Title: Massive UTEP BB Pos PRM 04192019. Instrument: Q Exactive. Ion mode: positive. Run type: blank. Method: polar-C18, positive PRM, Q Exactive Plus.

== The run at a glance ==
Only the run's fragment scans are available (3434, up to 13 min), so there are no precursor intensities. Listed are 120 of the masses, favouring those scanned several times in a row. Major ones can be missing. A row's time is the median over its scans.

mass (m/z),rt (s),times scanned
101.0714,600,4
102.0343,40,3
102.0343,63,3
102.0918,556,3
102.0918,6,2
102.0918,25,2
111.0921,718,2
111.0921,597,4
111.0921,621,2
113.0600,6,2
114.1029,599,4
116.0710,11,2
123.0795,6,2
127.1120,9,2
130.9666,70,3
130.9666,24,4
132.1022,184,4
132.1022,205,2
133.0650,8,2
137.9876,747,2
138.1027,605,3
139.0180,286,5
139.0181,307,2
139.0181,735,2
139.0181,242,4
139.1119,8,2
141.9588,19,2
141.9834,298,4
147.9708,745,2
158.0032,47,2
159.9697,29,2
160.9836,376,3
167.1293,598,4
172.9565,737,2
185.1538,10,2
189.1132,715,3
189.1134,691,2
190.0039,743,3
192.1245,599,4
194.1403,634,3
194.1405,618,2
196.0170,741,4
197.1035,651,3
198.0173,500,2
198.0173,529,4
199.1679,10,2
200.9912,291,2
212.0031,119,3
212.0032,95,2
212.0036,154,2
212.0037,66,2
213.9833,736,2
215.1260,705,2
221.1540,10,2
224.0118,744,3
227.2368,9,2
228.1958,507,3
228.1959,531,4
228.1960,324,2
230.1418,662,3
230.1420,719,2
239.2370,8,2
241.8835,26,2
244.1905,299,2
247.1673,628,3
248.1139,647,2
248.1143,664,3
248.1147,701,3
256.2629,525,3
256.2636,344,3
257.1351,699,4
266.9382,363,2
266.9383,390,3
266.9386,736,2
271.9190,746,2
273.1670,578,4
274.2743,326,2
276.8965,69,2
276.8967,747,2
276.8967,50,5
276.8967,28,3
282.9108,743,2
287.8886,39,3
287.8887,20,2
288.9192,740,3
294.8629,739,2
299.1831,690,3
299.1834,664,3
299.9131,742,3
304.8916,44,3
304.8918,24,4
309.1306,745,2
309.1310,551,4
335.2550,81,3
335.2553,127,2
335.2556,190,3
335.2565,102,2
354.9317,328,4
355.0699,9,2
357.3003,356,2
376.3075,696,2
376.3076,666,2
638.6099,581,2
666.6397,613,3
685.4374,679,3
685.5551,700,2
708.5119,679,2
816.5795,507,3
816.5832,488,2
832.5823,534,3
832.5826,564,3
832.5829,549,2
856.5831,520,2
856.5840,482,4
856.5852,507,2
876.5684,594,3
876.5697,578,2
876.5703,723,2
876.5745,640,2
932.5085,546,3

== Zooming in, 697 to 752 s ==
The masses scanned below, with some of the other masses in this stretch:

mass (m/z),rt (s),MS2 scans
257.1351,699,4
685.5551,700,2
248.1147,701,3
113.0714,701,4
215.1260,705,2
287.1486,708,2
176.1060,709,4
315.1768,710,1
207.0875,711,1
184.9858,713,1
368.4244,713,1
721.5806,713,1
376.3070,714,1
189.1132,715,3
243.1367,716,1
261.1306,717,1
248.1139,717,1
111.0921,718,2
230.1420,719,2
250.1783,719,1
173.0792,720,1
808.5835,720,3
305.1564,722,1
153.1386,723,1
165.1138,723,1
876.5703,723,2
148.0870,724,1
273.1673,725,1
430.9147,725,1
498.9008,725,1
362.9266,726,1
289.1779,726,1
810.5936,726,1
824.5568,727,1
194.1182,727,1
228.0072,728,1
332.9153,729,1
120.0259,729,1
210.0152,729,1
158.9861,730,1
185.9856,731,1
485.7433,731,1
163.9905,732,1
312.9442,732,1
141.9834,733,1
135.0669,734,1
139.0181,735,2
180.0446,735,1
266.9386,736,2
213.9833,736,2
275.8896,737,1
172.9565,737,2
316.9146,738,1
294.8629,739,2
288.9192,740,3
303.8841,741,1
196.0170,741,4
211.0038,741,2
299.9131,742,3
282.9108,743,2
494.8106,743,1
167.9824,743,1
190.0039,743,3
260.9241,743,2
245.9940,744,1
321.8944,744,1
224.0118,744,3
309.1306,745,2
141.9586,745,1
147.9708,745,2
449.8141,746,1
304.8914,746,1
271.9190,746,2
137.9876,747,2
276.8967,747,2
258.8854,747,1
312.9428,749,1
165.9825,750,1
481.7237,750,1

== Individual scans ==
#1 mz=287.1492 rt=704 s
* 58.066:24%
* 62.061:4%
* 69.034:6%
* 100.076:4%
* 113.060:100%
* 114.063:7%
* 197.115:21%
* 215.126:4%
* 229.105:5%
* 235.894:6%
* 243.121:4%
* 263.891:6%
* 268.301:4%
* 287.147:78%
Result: By mass alone: 69.034 C4H5O+, 58.066 C3H8N+.

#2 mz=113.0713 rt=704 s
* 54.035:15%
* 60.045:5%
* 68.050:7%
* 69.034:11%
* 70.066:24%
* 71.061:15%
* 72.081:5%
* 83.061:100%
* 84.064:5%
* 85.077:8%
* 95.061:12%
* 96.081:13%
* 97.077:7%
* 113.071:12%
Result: Likely formula C5H8N2O ([M+H]+, ion C5H9N2O+). (p = 0.76).
Fragment ions: 113.071 = C5H9N2O+ precursor | 95.061 = C5H7N2+ (H2O lost) | 85.077 = C4H9N2+ (CO lost) | 83.061 = C4H7N2+ (CH2O lost) | 71.061 = C3H7N2+ (C2H2O lost) | 70.066 = C4H8N+ (HNCO lost) | 69.034 = C4H5O+ (CH4N2 lost) | 68.050 = C4H6N+ (CH3NO lost) | 60.045 = C2H6NO+ (C3H3N lost) | 54.035 = C3H4N+ (C2H5NO lost)

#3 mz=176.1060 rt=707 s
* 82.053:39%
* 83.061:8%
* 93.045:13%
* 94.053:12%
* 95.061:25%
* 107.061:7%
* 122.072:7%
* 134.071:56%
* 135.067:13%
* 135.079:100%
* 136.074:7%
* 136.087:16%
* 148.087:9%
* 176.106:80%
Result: By mass alone: 148.087 C8H10N3+, 134.071 C7H8N3+, 107.061 C6H7N2+.

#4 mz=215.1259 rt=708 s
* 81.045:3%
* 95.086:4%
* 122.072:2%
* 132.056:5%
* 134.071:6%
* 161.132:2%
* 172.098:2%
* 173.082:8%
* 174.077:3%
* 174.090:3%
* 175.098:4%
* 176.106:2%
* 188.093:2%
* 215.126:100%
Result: By mass alone: 134.071 C7H8N3+, 81.045 C4H5N2+.

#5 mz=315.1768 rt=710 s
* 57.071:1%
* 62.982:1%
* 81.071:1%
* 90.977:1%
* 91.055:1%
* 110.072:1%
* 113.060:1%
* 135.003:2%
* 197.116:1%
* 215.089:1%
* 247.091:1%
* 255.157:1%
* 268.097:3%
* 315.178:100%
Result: Neutral losses: C2H4O2 to 255.157. By mass alone: 91.055 C7H7+, 81.071 C6H9+, 57.071 C4H9+.

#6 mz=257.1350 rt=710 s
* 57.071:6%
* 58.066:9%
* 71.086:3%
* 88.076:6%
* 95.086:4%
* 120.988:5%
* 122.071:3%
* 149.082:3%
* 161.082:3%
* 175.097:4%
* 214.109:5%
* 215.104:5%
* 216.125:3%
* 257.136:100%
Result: By mass alone: 122.071 C6H8N3+, 95.086 C7H11+, 88.076 C4H10NO+, 71.086 C5H11+, 58.066 C3H8N+, 57.071 C4H9+.

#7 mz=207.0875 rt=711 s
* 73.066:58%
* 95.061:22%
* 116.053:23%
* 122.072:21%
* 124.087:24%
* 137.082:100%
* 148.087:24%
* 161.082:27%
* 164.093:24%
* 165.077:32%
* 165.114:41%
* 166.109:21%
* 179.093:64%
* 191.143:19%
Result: Best ion formula, uncertain: C9H11N4O2+. (p = 0.59).
Fragment ions: 179.093 = C8H11N4O+ (CO lost) | 165.077 = C7H9N4O+ (C2H2O lost) | 161.082 = C8H9N4+ (CH2O2 lost) | 148.087 = C8H10N3+ (CHNO2 lost) | 137.082 = C6H9N4+ (C3H2O2 lost) | 124.087 = C6H10N3+ (C3HNO2 lost) | 122.072 = C6H8N3+ (C3H3NO2 lost) | 95.061 = C5H7N2+

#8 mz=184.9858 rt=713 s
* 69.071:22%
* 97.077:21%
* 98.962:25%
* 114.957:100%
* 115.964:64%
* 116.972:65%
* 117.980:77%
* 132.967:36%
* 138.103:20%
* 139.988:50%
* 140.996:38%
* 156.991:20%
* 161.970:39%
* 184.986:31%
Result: Likely inorganic or metal-containing ion. (p = 0.80)

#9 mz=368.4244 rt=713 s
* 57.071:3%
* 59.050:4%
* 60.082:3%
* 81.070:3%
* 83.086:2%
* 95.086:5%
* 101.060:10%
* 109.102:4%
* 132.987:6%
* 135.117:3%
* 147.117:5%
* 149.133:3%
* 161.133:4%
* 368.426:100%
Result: By mass alone: 161.133 C12H17+, 149.133 C11H17+, 147.117 C11H15+, 135.117 C10H15+, 109.102 C8H13+, 101.060 C5H9O2+, 95.086 C7H11+, 83.086 C6H11+, 81.070 C6H9+, 60.082 C3H10N+, 59.050 C3H7O+, 57.071 C4H9+.

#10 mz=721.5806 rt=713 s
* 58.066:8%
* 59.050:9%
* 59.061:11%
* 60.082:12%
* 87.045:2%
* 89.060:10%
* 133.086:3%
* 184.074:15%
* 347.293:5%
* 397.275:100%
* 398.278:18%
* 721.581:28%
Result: By mass alone: 89.060 C4H9O2+, 60.082 C3H10N+, 59.061 C2H7N2+, 59.050 C3H7O+, 58.066 C3H8N+.

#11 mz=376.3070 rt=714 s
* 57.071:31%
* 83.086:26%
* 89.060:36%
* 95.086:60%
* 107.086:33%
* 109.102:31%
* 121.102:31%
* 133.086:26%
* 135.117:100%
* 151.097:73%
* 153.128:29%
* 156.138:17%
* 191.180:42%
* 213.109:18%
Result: Likely formula C20H38O5 ([M+NH4]+, ion C20H42NO5+). (p = 0.85).
Fragment ions: 191.180 = C14H23+ | 156.138 = C9H18NO+ | 153.128 = C10H17O+ | 151.097 = C6H15O4+ | 135.117 = C10H15+ | 121.102 = C9H13+ | 109.102 = C8H13+ | 107.086 = C8H11+ | 95.086 = C7H11+ | 83.086 = C6H11+ | 57.071 = C4H9+

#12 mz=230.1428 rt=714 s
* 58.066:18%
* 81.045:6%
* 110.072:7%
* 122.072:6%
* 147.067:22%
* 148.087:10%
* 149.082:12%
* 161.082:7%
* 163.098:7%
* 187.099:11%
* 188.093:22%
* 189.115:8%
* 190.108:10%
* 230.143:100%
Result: By mass alone: 81.045 C4H5N2+, 58.066 C3H8N+.

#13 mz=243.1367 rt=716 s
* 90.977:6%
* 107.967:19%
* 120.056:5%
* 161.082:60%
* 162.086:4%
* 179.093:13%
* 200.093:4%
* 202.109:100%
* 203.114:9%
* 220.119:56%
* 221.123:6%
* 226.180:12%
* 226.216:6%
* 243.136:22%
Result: Best ion formula, uncertain: C12H15N6+. This ion alone may not settle the call. (p = 0.88).
Fragment ions: 243.136 = C12H15N6+ precursor | 202.109 = C10H12N5+ (C2H3N lost) | 161.082 = C8H9N4+ (C4H6N2 lost) | 120.056 = C6H6N3+

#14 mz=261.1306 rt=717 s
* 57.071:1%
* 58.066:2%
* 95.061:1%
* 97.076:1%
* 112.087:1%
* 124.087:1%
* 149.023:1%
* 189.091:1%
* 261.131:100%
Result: Best ion formula, uncertain: C10H22NaO6+. This ion alone may not settle the call.

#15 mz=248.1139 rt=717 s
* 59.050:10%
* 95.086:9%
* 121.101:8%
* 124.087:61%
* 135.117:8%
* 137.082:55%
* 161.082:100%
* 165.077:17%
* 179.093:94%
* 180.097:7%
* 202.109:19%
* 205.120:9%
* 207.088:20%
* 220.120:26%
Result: Best ion formula, uncertain: C11H14N5O2+. (p = 0.61).
Fragment ions: 220.120 = C10H14N5O+ (CO lost) | 207.088 = C9H11N4O2+ (C2H3N lost) | 202.109 = C10H12N5+ (CH2O2 lost) | 179.093 = C8H11N4O+ (C3H3NO lost) | 165.077 = C7H9N4O+ (C4H5NO lost) | 161.082 = C8H9N4+ (C3H5NO2 lost) | 137.082 = C6H9N4+ | 124.087 = C6H10N3+ | 95.086 = C7H11+ | 59.050 = C3H7O+

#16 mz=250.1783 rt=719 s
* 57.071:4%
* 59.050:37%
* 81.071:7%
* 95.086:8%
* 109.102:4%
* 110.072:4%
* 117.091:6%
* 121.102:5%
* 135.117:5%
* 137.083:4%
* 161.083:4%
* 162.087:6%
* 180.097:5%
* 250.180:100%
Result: By mass alone: 109.102 C8H13+, 95.086 C7H11+, 81.071 C6H9+, 59.050 C3H7O+, 57.071 C4H9+.

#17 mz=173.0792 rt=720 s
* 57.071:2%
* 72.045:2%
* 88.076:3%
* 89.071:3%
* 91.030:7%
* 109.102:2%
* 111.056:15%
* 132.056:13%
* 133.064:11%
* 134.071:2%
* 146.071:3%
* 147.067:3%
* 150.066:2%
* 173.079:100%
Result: By mass alone: 134.071 C7H8N3+, 111.056 C5H7N2O+, 91.030 C5H3N2+, 57.071 C4H9+.

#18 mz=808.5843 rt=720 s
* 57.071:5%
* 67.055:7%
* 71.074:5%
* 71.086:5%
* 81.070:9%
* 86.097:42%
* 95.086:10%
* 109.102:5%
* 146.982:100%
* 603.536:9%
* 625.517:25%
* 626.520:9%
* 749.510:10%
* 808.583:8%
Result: Best ion formula, uncertain: C44H84NNaO8P+. (p = 0.81). Class: Glycerophospholipids.
Fragment ions: 808.583 = C44H84NNaO8P+ precursor | 749.510 = C41H75NaO8P+ (C3H9N lost) | 146.982 = C2H5NaO4P+ | 109.102 = C8H13+ | 95.086 = C7H11+ | 86.097 = C5H12N+ | 81.070 = C6H9+ | 71.086 = C5H11+ | 67.055 = C5H7+ | 57.071 = C4H9+

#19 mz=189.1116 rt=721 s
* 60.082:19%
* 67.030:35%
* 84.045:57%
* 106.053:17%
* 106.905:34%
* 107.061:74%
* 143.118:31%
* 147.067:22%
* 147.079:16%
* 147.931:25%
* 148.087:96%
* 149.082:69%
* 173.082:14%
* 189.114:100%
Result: Best ion formula, uncertain: C10H13N4+. (p = 0.85).
Fragment ions: 189.114 = C10H13N4+ precursor | 173.082 = C9H9N4+ (CH4 lost) | 149.082 = C7H9N4+ (C3H4 lost) | 148.087 = C8H10N3+ (C2H3N lost) | 147.079 = C8H9N3+• | 147.067 = C7H7N4+ (C3H6 lost) | 107.061 = C6H7N2+ (C4H6N2 lost) | 106.053 = C6H6N2+• | 67.030 = C3H3N2+

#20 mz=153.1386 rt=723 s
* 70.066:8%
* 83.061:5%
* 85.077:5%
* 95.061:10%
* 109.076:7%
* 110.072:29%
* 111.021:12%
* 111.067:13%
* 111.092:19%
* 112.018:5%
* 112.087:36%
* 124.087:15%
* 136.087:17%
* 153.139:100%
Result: Best ion formula, uncertain: C9H17N2+. This ion alone may not settle the call.

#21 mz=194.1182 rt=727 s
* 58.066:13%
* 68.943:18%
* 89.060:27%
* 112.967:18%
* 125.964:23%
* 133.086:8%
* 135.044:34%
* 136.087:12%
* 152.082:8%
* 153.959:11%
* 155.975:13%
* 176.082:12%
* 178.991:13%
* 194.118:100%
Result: Likely formula C11H15NO2 ([M+H]+, ion C11H16NO2+).

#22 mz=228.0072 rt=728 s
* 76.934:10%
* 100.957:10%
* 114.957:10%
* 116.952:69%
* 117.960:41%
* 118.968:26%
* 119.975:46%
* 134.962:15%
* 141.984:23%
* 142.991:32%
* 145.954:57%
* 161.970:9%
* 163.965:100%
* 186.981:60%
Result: Likely inorganic or metal-containing ion. (p = 0.80)

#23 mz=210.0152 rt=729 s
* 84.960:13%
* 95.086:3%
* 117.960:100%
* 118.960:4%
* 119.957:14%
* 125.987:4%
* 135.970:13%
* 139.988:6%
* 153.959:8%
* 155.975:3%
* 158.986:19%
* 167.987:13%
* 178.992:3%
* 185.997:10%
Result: Likely inorganic or metal-containing ion. (p = 0.80)

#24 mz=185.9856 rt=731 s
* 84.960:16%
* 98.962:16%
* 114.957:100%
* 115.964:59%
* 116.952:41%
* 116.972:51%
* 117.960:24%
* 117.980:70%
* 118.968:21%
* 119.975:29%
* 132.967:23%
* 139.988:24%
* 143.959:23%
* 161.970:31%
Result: Likely inorganic or metal-containing ion. (p = 0.80)

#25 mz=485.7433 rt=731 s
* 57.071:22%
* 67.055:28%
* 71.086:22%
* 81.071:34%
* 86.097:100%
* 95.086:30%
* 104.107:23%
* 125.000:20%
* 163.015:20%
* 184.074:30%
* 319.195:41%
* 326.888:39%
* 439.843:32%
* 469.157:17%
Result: By mass alone: 104.107 C5H14NO+, 95.086 C7H11+, 86.097 C5H12N+, 81.071 C6H9+, 71.086 C5H11+, 67.055 C5H7+, 57.071 C4H9+.

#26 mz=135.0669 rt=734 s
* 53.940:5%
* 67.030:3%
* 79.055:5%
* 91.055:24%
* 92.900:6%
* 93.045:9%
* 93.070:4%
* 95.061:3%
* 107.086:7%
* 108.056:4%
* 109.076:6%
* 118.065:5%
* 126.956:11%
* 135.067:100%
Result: Best ion formula, uncertain: C6H7N4+.

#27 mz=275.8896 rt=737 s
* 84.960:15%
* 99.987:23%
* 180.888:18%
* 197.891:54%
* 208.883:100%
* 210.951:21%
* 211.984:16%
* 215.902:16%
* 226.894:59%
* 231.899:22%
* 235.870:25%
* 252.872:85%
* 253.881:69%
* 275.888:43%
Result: Likely inorganic or metal-containing ion. (p = 0.80)

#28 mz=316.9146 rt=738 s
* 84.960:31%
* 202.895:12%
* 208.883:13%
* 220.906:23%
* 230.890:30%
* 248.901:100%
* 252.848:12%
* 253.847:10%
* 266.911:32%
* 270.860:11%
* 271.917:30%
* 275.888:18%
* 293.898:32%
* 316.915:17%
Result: Likely inorganic or metal-containing ion. (p = 0.80)

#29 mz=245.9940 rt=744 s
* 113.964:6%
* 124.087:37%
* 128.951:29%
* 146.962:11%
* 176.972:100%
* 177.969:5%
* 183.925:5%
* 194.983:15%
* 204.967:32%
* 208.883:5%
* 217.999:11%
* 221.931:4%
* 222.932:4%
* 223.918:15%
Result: Likely inorganic or metal-containing ion. (p = 0.80)

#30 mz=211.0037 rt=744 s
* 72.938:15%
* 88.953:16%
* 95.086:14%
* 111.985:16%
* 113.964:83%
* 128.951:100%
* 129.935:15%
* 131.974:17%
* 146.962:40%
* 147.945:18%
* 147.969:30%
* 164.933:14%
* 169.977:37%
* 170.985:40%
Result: Likely inorganic or metal-containing ion. (p = 0.80)

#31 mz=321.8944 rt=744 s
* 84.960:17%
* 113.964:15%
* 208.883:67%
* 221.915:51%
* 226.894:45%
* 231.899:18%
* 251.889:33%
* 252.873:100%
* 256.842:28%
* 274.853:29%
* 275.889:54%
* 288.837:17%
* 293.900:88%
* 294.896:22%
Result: Likely inorganic or metal-containing ion. (p = 0.80)

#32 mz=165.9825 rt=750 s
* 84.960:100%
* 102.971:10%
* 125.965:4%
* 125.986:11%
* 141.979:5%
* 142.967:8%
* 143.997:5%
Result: Likely inorganic or metal-containing ion. (p = 0.80)

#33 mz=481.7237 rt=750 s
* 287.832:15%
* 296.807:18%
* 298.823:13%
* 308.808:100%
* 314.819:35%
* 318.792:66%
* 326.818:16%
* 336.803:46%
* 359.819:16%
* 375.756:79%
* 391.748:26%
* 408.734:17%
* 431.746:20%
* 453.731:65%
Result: Likely inorganic or metal-containing ion. (p = 0.80)

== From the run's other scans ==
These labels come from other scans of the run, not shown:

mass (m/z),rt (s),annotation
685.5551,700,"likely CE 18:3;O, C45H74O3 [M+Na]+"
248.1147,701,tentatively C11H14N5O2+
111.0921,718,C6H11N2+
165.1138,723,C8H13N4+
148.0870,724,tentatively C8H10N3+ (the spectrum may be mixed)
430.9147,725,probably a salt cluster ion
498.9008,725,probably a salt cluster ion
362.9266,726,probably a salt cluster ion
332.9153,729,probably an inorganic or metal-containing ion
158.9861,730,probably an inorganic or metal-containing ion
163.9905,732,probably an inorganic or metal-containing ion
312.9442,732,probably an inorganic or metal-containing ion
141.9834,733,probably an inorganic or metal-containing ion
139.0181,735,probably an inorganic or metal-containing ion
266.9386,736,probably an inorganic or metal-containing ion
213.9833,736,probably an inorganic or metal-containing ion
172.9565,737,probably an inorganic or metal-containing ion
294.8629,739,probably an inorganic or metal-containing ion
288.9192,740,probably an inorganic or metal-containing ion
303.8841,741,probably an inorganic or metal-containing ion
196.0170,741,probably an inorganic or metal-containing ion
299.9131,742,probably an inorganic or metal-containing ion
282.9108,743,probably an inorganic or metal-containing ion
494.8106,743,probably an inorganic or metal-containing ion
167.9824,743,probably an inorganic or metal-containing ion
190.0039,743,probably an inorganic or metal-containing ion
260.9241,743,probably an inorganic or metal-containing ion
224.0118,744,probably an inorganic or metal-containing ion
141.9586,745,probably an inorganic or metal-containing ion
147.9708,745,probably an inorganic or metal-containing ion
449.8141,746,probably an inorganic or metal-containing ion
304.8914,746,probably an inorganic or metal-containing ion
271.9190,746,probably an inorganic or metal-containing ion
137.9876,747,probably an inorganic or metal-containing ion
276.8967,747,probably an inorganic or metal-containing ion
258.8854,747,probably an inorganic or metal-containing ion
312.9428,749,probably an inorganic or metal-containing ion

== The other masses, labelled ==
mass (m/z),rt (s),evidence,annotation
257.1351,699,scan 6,unassigned
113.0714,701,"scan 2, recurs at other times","probably C5H8N2O [M+H]+ (perhaps background, or a peak's tail)"
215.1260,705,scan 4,unassigned
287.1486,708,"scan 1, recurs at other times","unassigned (perhaps background, or a peak's tail)"
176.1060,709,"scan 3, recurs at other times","unassigned (perhaps background, or a peak's tail)"
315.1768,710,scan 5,unassigned
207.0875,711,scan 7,tentatively C9H11N4O2+
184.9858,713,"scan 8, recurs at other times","probably an inorganic or metal-containing ion (perhaps background, or a peak's tail)"
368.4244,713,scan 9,unassigned
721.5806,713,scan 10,unassigned
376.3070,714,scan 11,probably C20H38O5 [M+NH4]+
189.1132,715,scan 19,tentatively C10H13N4+
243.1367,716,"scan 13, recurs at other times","tentatively C12H15N6+ (perhaps background, or a peak's tail)"
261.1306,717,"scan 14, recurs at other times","tentatively C10H22NaO6+ (perhaps background, or a peak's tail)"
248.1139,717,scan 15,tentatively C11H14N5O2+
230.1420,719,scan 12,unassigned
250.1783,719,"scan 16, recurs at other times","unassigned (perhaps background, or a peak's tail)"
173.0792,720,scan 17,unassigned
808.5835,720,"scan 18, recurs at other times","tentatively C44H84NNaO8P+ (perhaps background, or a peak's tail)"
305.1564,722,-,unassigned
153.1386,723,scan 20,tentatively C9H17N2+
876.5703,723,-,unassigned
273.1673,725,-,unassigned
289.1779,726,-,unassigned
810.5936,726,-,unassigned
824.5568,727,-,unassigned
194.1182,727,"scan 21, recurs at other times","probably C11H15NO2 [M+H]+ (perhaps background, or a peak's tail)"
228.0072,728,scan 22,probably an inorganic or metal-containing ion
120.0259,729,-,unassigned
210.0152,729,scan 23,probably an inorganic or metal-containing ion
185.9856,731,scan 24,probably an inorganic or metal-containing ion
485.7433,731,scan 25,unassigned
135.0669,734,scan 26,tentatively C6H7N4+
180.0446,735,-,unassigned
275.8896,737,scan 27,probably an inorganic or metal-containing ion
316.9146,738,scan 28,probably an inorganic or metal-containing ion
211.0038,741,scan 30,probably an inorganic or metal-containing ion
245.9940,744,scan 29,probably an inorganic or metal-containing ion
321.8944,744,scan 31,probably an inorganic or metal-containing ion
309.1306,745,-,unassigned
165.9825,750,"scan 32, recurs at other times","probably an inorganic or metal-containing ion (perhaps background, or a peak's tail)"
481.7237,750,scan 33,probably an inorganic or metal-containing ion